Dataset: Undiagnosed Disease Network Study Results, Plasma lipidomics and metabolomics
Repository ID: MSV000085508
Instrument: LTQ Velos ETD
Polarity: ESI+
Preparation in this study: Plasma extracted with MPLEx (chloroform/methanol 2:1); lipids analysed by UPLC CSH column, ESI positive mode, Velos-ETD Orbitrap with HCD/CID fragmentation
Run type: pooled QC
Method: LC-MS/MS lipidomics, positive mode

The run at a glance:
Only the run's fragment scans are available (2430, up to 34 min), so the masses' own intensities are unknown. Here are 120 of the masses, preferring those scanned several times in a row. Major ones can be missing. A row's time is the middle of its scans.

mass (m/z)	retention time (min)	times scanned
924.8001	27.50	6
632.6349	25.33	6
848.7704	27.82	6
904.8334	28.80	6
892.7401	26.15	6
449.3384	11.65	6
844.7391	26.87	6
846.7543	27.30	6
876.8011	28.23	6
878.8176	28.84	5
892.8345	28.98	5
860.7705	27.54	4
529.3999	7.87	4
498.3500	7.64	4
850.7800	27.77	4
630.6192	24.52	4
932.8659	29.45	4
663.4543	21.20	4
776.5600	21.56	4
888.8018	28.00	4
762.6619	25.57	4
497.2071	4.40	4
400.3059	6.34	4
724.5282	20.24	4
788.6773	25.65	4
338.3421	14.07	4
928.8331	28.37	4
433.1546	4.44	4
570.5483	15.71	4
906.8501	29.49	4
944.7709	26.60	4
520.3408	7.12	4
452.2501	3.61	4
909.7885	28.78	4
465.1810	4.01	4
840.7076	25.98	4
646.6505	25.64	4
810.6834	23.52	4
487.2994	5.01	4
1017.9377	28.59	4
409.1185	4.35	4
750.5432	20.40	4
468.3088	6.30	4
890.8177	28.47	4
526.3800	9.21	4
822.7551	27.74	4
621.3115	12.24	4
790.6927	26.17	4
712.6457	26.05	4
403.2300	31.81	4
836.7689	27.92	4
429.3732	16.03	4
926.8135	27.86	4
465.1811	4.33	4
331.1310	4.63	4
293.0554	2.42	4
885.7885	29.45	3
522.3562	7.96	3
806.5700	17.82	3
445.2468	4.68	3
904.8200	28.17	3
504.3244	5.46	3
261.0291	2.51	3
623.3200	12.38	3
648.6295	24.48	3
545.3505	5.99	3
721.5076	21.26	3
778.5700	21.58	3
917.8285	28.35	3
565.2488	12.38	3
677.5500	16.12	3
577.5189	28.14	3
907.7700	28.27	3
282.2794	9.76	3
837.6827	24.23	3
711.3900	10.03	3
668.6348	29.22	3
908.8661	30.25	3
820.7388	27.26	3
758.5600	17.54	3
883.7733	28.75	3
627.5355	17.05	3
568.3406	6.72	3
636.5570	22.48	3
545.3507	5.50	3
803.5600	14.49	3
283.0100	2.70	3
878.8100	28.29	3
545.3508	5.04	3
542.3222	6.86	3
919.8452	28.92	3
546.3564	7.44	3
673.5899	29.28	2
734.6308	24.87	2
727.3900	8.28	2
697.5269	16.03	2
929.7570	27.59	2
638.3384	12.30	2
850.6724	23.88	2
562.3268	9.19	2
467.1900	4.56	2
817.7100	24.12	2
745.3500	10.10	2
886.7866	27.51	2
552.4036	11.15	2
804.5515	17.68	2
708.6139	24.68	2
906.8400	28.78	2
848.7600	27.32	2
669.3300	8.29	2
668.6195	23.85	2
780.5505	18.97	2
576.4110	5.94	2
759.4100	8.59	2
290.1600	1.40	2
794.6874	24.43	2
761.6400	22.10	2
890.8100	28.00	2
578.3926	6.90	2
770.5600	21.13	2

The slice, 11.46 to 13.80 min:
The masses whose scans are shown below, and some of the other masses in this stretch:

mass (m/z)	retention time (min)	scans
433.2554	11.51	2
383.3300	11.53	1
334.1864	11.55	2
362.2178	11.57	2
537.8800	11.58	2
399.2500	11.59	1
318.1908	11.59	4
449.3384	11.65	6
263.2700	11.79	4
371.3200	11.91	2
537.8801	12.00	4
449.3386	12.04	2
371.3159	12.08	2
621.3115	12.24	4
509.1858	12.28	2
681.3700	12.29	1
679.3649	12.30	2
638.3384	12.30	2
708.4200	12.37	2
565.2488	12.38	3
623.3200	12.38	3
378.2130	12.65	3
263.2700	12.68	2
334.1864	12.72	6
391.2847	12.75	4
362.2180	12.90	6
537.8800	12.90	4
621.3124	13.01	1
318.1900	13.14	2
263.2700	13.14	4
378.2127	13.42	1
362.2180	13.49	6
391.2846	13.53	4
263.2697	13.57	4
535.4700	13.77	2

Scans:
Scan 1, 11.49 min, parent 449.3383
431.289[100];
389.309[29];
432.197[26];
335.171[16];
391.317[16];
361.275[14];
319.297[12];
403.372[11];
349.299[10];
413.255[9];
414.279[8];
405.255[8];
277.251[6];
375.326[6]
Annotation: Best ion formula, uncertain: C26H45N2O4+. This scan alone may not settle the call.

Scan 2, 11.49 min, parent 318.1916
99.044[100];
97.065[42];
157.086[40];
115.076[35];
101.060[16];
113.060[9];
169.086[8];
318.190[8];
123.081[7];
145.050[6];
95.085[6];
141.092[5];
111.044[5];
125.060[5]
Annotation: Assigned ions: 157.086 C8H13O3+, 99.044 C5H7O2+, 97.065 C6H9O+. Ion formula C15H28NO6+; adduct and structure open. Estimated probability 0.99.

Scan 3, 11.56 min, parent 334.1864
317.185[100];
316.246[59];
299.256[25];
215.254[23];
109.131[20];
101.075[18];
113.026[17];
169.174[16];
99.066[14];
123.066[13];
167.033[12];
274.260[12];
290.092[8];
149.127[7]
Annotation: Ion formula C15H28NO7+; adduct and structure open. This scan alone may not settle the call.

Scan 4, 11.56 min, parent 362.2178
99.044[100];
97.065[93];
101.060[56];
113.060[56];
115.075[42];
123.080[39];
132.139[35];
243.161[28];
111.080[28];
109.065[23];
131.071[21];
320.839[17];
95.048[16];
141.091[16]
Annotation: Ion formula C17H32NO7+; adduct and structure open. Estimated probability 0.97.

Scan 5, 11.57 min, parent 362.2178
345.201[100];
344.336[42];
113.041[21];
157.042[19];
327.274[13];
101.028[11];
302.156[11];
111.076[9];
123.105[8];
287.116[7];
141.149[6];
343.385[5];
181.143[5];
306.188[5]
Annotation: Ion formula C17H32NO7+; adduct and structure open. This scan alone may not settle the call.

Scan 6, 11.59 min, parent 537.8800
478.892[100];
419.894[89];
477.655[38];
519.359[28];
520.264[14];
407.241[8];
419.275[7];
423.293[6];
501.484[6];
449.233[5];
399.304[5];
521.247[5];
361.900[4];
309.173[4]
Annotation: Likely inorganic or metal-containing ion. This scan alone may not settle the call. Estimated probability 0.78.

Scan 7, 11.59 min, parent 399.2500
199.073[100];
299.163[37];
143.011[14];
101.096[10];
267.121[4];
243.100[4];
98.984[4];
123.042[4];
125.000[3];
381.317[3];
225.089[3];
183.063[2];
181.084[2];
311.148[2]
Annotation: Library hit: Tri(butoxyethyl)phosphate; C18H39O7P; [M+H]+; CCCCOCCOP(=O)(OCCOCCCC)OCCOCCCC. Belongs to Organic acids and derivatives > Organic phosphoric acids and derivatives.

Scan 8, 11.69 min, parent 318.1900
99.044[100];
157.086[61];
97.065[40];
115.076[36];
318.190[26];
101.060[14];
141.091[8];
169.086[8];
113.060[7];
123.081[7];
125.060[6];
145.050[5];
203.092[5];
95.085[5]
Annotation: Likely formula C15H24O6 ([M+NH4]+, ion C15H28NO6+). Estimated probability 0.93.

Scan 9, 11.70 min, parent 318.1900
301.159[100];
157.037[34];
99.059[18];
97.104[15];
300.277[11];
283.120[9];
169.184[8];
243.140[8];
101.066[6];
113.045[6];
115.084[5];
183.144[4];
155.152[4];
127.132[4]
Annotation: Best ion formula, uncertain: C15H28NO6+. This scan alone may not settle the call.

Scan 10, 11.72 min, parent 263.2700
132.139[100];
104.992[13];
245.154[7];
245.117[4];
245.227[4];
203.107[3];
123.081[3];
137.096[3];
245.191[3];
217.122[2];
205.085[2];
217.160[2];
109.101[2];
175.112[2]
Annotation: Best ion formula, uncertain: C14H35N2O2+. Estimated probability 0.74.

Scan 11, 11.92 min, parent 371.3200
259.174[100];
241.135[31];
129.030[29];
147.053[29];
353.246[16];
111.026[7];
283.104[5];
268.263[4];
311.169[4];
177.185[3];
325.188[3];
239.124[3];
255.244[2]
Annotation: Likely siloxane background ion. This scan alone may not settle the call. Estimated probability 0.93.

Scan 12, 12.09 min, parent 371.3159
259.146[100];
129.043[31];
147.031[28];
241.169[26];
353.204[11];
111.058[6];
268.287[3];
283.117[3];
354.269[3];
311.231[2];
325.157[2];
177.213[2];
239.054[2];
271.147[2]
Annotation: Ion formula C22H43O4+; adduct and structure open. This scan alone may not settle the call. Much of the strong signal is not assigned to this ion.

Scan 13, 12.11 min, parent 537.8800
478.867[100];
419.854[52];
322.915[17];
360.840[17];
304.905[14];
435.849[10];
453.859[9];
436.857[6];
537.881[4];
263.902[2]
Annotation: Likely inorganic or metal-containing ion. Estimated probability 0.80.

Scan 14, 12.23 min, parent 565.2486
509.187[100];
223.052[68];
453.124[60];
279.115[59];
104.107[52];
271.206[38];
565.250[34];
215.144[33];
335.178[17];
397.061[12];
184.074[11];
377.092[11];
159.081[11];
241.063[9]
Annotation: Losses from the precursor: C4H8 to 509.187. Best ion formula, uncertain: C29H43O7P2+. Estimated probability 0.58.

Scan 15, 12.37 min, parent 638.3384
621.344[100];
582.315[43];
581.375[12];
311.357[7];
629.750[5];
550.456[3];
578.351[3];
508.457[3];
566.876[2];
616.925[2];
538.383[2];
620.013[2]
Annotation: Best ion formula, uncertain: C33H54NO7P2+. Another ion of the same compound would help confirm this. Much of the strong signal is not assigned to this ion.

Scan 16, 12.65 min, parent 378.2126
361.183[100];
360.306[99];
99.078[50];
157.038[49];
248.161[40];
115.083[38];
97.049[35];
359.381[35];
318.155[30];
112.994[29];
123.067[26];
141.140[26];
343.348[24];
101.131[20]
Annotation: Best ion formula, uncertain: C17H32NO8+. This scan alone may not settle the call.

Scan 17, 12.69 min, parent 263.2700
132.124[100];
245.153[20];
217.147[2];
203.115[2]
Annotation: Best ion formula, uncertain: C14H35N2O2+. This scan alone may not settle the call.

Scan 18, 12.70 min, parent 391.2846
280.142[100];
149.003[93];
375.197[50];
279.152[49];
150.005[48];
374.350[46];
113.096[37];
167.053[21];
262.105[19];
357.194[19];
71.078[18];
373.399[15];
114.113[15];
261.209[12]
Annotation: Best ion formula, uncertain: C24H39O4+. Much of the strong signal is not assigned to this ion.

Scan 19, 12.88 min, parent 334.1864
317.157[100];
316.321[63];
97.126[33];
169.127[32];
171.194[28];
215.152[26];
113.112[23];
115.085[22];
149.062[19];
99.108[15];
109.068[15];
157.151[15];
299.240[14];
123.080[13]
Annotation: Small ions: 123.080 C8H11O+.

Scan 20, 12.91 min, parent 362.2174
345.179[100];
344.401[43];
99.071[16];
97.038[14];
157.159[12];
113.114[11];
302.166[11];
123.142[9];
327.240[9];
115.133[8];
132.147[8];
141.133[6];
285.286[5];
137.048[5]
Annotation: Ion formula C17H32NO7+; adduct and structure open. This scan alone may not settle the call.

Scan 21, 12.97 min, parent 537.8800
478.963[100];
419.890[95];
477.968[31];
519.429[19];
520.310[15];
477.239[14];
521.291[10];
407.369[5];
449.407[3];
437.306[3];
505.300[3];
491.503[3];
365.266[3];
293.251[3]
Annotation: Likely inorganic or metal-containing ion. This scan alone may not settle the call. Estimated probability 0.78.

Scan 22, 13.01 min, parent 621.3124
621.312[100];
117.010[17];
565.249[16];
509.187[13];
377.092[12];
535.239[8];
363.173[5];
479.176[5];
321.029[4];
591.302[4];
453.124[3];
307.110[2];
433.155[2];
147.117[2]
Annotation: Losses from the precursor: CH2O to 591.302, C4H8 to 565.249. Likely formula C33H50O7P2 ([M+H]+, ion C33H51O7P2+). This scan alone may not settle the call. Estimated probability 0.84.
Possible structures for C33H50O7P2 [M+H]+ (probability):
- CC(C)(C)c1ccc(OP2OCC3(CO2)COP(=O)(Oc2ccc(C(C)(C)C)cc2C(C)(C)C)OC3)c(C(C)(C)C)c1, p=0.29
- CC(C)(C)c1ccc(OP2(=O)OCC3(CO2)COP(=O)(c2ccc(C(C)(C)C)cc2C(C)(C)C)OC3)c(C(C)(C)C)c1 (in silico), p=0.03
- not listed, p=0.68

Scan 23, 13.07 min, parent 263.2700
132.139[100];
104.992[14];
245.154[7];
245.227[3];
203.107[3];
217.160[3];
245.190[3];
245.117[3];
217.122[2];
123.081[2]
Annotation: Best ion formula, uncertain: C14H35N2O2+. Estimated probability 0.74.

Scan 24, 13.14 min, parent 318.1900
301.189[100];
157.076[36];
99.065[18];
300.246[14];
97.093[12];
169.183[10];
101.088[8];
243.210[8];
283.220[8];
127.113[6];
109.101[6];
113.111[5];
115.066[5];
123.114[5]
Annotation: Ion formula C15H28NO6+; adduct and structure open. This scan alone may not settle the call. Estimated probability 0.97.

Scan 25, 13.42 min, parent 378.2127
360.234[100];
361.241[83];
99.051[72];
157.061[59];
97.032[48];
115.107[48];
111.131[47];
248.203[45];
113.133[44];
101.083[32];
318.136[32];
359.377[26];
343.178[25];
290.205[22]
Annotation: Best ion formula, uncertain: C17H32NO8+. This scan alone may not settle the call.

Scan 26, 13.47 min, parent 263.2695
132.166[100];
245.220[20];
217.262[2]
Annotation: Best ion formula, uncertain: C14H35N2O2+. This scan alone may not settle the call. Much of the strong signal is not assigned to this ion.

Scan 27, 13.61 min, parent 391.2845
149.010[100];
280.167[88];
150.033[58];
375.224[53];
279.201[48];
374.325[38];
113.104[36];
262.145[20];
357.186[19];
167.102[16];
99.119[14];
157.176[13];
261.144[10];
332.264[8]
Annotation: Best ion formula, uncertain: C24H39O4+. This scan alone may not settle the call. Much of the strong signal is not assigned to this ion.

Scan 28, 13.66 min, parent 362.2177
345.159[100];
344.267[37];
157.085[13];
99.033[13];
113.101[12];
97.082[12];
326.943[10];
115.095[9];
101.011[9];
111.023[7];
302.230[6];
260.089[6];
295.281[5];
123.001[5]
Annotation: Ion formula C17H32NO7+; adduct and structure open. This scan alone may not settle the call.

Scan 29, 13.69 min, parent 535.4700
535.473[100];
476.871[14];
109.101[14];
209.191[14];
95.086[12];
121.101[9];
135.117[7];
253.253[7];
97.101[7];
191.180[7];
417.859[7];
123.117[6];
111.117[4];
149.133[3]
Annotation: Best ion formula, uncertain: C34H63O4+. This scan alone may not settle the call. Estimated probability 0.71.

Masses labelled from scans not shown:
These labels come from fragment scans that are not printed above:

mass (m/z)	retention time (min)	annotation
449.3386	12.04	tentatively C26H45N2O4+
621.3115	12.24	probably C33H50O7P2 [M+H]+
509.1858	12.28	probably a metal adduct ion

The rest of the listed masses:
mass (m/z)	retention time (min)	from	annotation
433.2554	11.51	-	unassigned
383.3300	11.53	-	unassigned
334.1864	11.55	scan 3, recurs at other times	probably C15H28NO7+ (perhaps background, or a peak's tail)
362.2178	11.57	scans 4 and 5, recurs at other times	C17H32NO7+ (perhaps background, or a peak's tail)
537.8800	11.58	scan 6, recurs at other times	probably an inorganic or metal-containing ion (perhaps background, or a peak's tail)
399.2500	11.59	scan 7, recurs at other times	putatively Tri(butoxyethyl)phosphate, C18H39O7P [M+H]+, usually a lab contaminant (perhaps background, or a peak's tail)
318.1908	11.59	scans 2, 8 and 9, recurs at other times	probably C15H24O6 [M+NH4]+ (perhaps background, or a peak's tail)
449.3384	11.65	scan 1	tentatively C26H45N2O4+
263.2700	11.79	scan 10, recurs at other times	tentatively C14H35N2O2+ (perhaps background, or a peak's tail)
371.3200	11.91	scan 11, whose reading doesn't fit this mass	unassigned
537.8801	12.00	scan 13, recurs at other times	probably an inorganic or metal-containing ion (perhaps background, or a peak's tail)
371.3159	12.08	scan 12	probably C22H43O4+ (the spectrum may be mixed)
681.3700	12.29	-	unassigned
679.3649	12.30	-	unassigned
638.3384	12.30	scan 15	tentatively C33H54NO7P2+ (the spectrum may be mixed)
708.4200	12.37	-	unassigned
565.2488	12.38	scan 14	tentatively C29H43O7P2+
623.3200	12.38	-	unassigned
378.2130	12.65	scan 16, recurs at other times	tentatively C17H32NO8+ (perhaps background, or a peak's tail)
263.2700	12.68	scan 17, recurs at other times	tentatively C14H35N2O2+ (perhaps background, or a peak's tail)
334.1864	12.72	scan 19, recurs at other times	unassigned (perhaps background, or a peak's tail)
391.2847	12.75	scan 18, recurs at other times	tentatively C24H39O4+ (the spectrum may be mixed) (perhaps background, or a peak's tail)
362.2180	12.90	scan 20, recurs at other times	probably C17H32NO7+ (perhaps background, or a peak's tail)
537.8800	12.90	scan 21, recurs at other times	probably an inorganic or metal-containing ion (perhaps background, or a peak's tail)
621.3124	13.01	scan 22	probably C33H50O7P2 [M+H]+
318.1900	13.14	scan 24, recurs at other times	probably C15H28NO6+ (perhaps background, or a peak's tail)
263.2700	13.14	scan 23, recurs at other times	tentatively C14H35N2O2+ (perhaps background, or a peak's tail)
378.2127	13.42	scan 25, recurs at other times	tentatively C17H32NO8+ (perhaps background, or a peak's tail)
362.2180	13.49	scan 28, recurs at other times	probably C17H32NO7+ (perhaps background, or a peak's tail)
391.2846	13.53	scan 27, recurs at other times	tentatively C24H39O4+ (the spectrum may be mixed) (perhaps background, or a peak's tail)
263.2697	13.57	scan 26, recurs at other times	tentatively C14H35N2O2+ (the spectrum may be mixed) (perhaps background, or a peak's tail)
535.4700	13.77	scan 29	tentatively C34H63O4+